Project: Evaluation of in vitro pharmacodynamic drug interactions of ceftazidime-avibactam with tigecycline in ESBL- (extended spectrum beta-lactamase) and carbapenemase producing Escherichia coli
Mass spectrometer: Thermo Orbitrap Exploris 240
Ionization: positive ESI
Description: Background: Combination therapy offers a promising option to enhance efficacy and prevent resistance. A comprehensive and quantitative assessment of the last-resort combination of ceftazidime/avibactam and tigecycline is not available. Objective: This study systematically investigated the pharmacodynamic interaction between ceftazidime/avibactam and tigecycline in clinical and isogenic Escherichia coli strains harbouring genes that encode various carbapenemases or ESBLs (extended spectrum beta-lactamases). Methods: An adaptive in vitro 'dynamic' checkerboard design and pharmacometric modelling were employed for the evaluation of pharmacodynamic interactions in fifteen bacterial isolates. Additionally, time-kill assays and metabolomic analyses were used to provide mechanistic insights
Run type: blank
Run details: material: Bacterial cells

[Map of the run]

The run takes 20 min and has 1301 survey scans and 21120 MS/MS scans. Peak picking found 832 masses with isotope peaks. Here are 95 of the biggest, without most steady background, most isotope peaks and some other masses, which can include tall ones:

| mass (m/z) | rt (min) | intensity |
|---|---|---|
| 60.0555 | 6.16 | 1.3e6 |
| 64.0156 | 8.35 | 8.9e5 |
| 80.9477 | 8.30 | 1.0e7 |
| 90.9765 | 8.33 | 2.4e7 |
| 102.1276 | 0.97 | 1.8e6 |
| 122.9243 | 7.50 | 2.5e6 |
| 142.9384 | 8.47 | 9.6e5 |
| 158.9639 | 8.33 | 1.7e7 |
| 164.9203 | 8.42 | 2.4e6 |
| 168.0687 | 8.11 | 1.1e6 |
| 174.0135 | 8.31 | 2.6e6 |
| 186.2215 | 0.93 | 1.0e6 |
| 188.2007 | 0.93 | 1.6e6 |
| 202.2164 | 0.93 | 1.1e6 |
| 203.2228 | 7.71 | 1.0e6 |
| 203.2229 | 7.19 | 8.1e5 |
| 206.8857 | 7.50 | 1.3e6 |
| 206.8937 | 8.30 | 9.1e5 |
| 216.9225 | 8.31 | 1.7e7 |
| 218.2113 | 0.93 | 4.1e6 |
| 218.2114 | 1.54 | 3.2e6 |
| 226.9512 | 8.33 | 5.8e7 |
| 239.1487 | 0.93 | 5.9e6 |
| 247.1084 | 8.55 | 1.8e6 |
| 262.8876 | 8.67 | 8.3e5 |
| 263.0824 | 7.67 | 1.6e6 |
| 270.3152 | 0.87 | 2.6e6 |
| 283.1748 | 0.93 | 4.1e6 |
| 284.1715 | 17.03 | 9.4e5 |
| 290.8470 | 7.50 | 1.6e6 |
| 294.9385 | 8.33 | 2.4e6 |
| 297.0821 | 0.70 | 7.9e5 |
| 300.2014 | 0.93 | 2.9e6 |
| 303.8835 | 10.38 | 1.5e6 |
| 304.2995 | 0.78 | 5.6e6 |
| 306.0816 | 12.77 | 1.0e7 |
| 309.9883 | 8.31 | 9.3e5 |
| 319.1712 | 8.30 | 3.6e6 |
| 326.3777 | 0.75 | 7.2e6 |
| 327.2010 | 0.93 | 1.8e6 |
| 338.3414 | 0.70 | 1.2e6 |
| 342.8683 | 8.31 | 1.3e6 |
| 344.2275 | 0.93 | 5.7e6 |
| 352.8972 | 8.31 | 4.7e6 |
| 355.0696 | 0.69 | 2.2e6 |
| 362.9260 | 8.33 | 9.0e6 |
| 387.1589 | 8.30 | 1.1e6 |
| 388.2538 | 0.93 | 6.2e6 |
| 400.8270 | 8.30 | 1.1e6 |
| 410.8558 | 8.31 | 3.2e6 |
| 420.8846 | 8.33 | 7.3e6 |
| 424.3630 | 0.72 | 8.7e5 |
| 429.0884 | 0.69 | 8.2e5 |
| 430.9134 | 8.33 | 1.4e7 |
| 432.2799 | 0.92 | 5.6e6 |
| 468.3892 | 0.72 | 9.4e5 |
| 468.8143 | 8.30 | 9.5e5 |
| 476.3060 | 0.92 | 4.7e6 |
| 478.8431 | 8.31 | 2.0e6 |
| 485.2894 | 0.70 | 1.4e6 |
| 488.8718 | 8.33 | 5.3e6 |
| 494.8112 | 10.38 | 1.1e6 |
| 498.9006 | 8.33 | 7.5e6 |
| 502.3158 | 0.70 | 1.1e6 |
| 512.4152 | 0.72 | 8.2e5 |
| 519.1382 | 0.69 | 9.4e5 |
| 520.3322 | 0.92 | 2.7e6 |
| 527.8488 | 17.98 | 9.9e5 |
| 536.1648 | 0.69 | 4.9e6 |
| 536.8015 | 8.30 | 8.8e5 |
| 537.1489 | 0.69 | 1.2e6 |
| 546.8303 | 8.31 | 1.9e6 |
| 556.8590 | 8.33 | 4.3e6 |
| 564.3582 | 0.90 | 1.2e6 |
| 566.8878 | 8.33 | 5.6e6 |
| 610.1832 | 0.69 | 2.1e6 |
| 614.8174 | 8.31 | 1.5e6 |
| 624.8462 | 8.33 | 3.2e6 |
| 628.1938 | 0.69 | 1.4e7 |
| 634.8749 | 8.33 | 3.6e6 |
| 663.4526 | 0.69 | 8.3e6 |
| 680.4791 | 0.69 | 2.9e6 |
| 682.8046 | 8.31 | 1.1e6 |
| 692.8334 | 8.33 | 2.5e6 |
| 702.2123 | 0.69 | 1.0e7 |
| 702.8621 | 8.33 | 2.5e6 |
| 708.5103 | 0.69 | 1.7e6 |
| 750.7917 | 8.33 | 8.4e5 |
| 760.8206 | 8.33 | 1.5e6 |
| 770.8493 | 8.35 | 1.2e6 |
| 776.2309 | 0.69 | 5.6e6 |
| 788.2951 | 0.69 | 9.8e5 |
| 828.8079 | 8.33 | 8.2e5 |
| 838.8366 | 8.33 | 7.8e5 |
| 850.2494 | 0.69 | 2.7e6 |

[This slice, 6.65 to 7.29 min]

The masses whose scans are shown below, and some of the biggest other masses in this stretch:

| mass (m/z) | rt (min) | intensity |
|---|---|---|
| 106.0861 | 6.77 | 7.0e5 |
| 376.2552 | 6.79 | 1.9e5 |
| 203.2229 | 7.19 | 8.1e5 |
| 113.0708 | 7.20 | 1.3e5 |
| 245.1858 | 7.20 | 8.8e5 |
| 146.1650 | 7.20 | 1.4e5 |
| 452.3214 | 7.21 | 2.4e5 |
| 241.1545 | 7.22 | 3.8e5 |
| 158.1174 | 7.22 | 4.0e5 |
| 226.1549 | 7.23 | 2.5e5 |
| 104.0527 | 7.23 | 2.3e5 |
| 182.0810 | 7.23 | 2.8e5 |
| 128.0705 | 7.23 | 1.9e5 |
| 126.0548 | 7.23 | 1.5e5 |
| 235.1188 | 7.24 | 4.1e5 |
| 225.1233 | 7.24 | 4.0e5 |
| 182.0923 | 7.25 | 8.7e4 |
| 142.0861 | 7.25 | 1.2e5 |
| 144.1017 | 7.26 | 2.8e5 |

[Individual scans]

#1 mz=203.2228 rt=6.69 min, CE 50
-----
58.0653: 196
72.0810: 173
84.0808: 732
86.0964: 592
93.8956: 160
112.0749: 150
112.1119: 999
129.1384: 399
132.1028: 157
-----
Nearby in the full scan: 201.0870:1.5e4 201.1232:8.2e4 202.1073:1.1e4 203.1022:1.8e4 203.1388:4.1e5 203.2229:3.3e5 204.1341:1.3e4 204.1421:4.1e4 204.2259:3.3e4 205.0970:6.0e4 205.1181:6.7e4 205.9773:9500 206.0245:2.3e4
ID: Level 3: C10H26N4 | [M+H]+ | Spermine or isomer | NCCCNCCCCNCCCN. Compound class: Organic nitrogen compounds > Organonitrogen compounds.

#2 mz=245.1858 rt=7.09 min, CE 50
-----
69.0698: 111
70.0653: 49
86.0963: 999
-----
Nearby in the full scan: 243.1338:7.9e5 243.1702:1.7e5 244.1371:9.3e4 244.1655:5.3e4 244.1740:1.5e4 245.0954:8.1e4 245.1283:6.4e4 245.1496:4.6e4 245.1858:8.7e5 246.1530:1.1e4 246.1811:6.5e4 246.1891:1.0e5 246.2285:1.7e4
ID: [M+H]+ of C12H24N2O3; a weak lead is H-Leu-Ile-OH, CCC(C)C(NC(=O)C(N)CC(C)C)C(=O)O or something close to it. (p = 0.57) Class: Carboxylic acids and derivatives.

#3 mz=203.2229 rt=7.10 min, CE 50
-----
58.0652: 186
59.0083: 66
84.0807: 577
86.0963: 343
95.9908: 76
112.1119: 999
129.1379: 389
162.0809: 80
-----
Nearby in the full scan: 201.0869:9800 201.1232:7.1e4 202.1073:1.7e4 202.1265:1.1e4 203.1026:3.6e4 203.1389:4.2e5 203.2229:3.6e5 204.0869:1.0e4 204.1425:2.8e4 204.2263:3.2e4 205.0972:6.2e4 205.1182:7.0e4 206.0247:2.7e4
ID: Assigned product ions: 129.1379 C7H17N2+, 86.0963 C5H12N+, 84.0807 C5H10N+, 58.0652 C3H8N+. [M+H]+ of C10H26N4, probably Spermine, NCCCNCCCCNCCCN. (p = 0.71) The spectrum may be mixed.
Structure candidates for C10H26N4 [M+H]+, most likely first:
- 0.71 Spermine, NCCCNCCCCNCCCN
- 0.29 other

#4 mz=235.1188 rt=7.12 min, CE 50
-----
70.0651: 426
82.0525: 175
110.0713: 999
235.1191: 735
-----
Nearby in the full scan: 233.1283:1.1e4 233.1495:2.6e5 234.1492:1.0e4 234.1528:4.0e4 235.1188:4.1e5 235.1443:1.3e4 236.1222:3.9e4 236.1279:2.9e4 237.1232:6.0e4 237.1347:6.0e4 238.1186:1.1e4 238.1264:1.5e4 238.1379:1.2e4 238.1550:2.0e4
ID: Assigned product ions: 110.0713 C5H8N3+, 70.0651 C4H8N+. [M+H]+ of C11H14N4O2, probably Cyclo(his-pro), O=C1C(Cc2cnc[nH]2)N=C(O)C2CCCN12. (p = 0.85). Class: Carboxylic acids and derivatives.
Structure candidates for C11H14N4O2 [M+H]+, most likely first:
- 0.85 Cyclo(his-pro), O=C1C(Cc2cnc[nH]2)N=C(O)C2CCCN12
- 0.15 other

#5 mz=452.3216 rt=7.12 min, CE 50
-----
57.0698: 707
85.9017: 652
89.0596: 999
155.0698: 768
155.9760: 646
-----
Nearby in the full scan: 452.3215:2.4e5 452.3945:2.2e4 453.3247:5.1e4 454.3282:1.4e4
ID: [M+NH4]+ of C22H42O8; a weak lead is Bis[2-(2-butoxyethoxy)ethyl] hexandioate, CCCCOCCOCCOC(=O)CCCCC(=O)OCCOCCOCCCC or something close to it. (p = 0.62).
Structure candidates for C22H42O8 [M+NH4]+, most likely first:
- 0.30 Bis[2-(2-butoxyethoxy)ethyl] hexandioate, CCCCOCCOCCOC(=O)CCCCC(=O)OCCOCCOCCCC
- 0.06 CCCCCCCCCCCC(=O)OCC(O)C1OCC(OCCO)C1OCCO
- 0.64 other

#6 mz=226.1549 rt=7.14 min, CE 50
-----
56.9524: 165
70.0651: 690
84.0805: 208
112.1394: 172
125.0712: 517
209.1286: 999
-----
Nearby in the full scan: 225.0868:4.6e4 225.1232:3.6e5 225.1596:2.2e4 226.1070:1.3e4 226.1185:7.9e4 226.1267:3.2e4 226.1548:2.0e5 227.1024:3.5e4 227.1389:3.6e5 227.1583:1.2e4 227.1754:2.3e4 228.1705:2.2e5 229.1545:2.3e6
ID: Fragment formulas: 209.1286 C11H17N2O2+, 125.0712 C6H9N2O+, 84.0805 C5H10N+, 70.0651 C4H8N+. The ion is C11H20N3O2+. (p = 0.99) Class: Carboxylic acids and derivatives.

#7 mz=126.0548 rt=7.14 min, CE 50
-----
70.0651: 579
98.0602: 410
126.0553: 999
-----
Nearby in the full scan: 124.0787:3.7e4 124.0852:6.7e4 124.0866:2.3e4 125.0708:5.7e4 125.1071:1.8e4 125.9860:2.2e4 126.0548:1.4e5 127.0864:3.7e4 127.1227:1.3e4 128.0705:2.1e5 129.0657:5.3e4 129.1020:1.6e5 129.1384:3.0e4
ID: The ion is C6H8NO2+. (p = 1.00)

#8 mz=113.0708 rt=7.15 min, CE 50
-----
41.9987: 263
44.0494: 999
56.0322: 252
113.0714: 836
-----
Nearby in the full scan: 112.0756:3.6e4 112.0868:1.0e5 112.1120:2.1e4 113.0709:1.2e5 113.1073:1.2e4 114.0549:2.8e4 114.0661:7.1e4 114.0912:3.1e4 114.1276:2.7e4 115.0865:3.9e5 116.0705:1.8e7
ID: The ion is C5H9N2O+. (p = 0.94)

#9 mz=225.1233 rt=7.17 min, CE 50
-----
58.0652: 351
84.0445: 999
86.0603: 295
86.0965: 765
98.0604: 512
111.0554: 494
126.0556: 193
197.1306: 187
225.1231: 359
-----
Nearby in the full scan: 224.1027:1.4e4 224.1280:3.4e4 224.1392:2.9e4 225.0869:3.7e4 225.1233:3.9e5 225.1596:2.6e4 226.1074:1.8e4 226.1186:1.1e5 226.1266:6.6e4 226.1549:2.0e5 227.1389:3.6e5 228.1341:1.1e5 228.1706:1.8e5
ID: The ion is C11H17N2O3+. (p = 0.99)

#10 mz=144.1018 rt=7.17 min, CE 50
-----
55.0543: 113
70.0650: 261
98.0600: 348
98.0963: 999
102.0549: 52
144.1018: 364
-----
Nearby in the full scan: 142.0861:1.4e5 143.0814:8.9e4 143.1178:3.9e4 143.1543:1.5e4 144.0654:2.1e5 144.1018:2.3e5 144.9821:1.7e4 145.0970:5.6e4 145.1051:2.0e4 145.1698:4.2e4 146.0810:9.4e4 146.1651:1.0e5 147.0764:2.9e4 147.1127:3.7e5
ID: The ion is C7H14NO2+. (p = 1.00) Class: Carboxylic acids and derivatives.

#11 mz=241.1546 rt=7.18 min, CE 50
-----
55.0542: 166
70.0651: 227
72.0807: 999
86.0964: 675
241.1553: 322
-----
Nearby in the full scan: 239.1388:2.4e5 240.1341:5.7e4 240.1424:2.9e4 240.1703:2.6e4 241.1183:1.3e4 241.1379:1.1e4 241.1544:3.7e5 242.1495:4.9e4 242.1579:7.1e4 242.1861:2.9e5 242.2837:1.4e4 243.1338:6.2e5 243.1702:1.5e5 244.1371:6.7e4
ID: Assigned ions: 86.0964 C5H12N+, 72.0807 C4H10N+, 70.0651 C4H8N+. The ion is C12H21N2O3+. (p = 0.99)

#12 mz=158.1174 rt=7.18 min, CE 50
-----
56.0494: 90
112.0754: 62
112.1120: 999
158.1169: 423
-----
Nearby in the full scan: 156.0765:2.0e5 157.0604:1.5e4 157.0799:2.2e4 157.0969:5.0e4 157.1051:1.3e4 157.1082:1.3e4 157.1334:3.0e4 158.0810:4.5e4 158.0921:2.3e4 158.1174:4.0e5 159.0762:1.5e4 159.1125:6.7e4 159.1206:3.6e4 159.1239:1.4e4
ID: Fragments: 112.1120 C7H14N+, 112.0754 C6H10NO+, 56.0494 C3H6N+. The ion is C8H16NO2+. (p = 0.99) Class: Carboxylic acids and derivatives.

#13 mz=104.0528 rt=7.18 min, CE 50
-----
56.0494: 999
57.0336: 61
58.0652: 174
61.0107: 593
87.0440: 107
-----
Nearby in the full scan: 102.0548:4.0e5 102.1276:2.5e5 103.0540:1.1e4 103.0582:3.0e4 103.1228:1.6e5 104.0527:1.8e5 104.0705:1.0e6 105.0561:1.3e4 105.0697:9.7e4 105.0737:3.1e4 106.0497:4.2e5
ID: Fragments: 61.0107 C2H5S+, 58.0652 C3H8N+, 56.0494 C3H6N+. The ion is C4H10NS+. Possibly formed in the source. (p = 1.00)

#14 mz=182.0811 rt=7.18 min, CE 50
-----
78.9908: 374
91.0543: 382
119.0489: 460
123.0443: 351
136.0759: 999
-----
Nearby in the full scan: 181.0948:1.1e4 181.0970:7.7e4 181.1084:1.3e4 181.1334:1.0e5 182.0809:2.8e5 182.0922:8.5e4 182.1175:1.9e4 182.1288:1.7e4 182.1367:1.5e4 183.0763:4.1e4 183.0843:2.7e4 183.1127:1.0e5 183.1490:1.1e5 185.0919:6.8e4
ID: Ion C9H12NO3+, likely [M+H]+ of C9H11NO3; structure open. (p = 0.73).
Structure candidates for C9H11NO3 [M+H]+, most likely first:
- 0.26 Tyrosine, NC(Cc1ccc(O)cc1)C(=O)O
- 0.05 3-Hydroxyphenylalanine, NC(Cc1cccc(O)c1)C(=O)O
- 0.04 o-Tyrosine, NC(Cc1ccccc1O)C(=O)O
- 0.65 other

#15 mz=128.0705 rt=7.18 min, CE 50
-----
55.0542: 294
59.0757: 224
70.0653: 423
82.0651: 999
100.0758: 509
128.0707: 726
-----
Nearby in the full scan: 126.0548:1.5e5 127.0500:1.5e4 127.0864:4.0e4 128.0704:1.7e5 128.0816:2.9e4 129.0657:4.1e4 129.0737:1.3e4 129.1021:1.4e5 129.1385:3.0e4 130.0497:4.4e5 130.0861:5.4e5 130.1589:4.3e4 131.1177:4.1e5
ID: Ion C6H10NO2+, likely [M+H]+ of C6H9NO2; structure open. (p = 0.78)

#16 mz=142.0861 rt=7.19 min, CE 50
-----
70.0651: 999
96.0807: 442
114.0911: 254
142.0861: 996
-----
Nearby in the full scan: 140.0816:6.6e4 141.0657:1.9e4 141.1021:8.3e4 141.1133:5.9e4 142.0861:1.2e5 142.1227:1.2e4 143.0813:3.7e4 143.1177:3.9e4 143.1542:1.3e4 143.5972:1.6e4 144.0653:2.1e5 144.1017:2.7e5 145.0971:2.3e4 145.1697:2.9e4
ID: The ion is C7H12NO2+. (p = 1.00).
Structure candidates for C7H11NO2 [M+H]+, most likely first:
- 0.14 CC1OC(=O)C2CCCN12
- 0.86 other

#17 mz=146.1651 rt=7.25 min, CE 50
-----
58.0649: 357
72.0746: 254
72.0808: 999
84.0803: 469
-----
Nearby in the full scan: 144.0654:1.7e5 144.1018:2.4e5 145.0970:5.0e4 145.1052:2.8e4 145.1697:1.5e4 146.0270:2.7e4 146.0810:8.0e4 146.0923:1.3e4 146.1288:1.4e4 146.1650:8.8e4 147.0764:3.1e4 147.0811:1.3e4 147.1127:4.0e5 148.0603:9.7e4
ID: Assigned ions: 72.0808 C4H10N+, 58.0649 C3H8N+. Ion C7H20N3+, likely [M+H]+ of C7H19N3; structure open. (p = 0.93). Class: Organonitrogen compounds.
Structure candidates for C7H19N3 [M+H]+, most likely first:
- 0.26 spermidine, NCCCCNCCCN
- 0.04 1-N-(3-aminopropyl)butane-1,3-diamine, CC(N)CCNCCCN
- 0.70 other

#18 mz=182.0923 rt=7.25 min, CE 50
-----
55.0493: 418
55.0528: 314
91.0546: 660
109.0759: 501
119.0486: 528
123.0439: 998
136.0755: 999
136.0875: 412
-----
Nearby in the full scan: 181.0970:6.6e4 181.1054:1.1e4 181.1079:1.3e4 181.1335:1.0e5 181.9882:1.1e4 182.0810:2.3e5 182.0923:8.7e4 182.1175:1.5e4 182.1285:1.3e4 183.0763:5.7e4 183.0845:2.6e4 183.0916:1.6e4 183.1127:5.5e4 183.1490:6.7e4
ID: Peaks explained: 136.0875 C7H10N3+, 123.0439 C7H7O2+, 109.0759 C6H9N2+, 91.0546 C7H7+. Ion C8H12N3O2+, likely [M+H]+ of C8H11N3O2; structure open. (p = 0.77) The spectrum may be mixed.

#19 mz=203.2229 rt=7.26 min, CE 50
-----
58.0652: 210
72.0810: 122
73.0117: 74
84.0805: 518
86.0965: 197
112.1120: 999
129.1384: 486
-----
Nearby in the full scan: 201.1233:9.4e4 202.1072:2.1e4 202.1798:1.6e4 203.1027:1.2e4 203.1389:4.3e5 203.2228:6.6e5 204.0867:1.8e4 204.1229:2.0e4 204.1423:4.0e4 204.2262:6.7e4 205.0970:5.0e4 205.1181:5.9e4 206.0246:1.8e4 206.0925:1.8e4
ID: Fragment formulas: 129.1384 C7H17N2+, 84.0805 C5H10N+, 72.0810 C4H10N+, 58.0652 C3H8N+. [M+H]+ of Spermine (C10H26N4); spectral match. C(CCCNCCCN)NCCCN. Class: Organic nitrogen compounds / Organonitrogen compounds.

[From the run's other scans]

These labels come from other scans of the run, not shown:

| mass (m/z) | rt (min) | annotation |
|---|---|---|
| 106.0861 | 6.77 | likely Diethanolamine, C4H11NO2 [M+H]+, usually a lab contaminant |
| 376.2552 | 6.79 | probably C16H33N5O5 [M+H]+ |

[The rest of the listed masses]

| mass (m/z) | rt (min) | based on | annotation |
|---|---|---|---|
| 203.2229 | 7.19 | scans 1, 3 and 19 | likely Spermine, C10H26N4 [M+H]+ (the spectrum may be mixed) |
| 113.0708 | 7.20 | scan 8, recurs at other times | C5H9N2O+ (perhaps background, or a peak's tail) |
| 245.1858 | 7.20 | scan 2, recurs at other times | tentatively H-Leu-Ile-OH or an isomer, C12H24N2O3 [M+H]+ (perhaps background, or a peak's tail) |
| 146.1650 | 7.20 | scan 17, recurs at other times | probably C7H19N3 [M+H]+ (perhaps background, or a peak's tail) |
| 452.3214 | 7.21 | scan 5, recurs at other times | tentatively Bis[2-(2-butoxyethoxy)ethyl] hexandioate or an isomer, C22H42O8 [M+NH4]+, usually a lab contaminant (perhaps background, or a peak's tail) |
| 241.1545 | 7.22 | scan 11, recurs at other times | C12H21N2O3+ (perhaps background, or a peak's tail) |
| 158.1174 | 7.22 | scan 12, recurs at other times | C8H16NO2+ (perhaps background, or a peak's tail) |
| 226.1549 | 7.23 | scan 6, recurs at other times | C11H20N3O2+ (perhaps background, or a peak's tail) |
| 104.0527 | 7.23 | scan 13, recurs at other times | C4H10NS+ (perhaps background, or a peak's tail) |
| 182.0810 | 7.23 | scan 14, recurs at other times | probably C9H11NO3 [M+H]+ (perhaps background, or a peak's tail) |
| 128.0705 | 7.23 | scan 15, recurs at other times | probably C6H9NO2 [M+H]+ (perhaps background, or a peak's tail) |
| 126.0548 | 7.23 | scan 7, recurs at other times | C6H8NO2+ (perhaps background, or a peak's tail) |
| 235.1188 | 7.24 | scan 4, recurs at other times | likely Cyclo(his-pro), C11H14N4O2 [M+H]+ (perhaps background, or a peak's tail) |
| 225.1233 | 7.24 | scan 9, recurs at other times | C11H17N2O3+ (perhaps background, or a peak's tail) |
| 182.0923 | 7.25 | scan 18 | probably C8H11N3O2 [M+H]+ (the spectrum may be mixed) |
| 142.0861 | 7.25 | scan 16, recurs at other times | C7H12NO2+ (perhaps background, or a peak's tail) |
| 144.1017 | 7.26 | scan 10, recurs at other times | C7H14NO2+ (perhaps background, or a peak's tail) |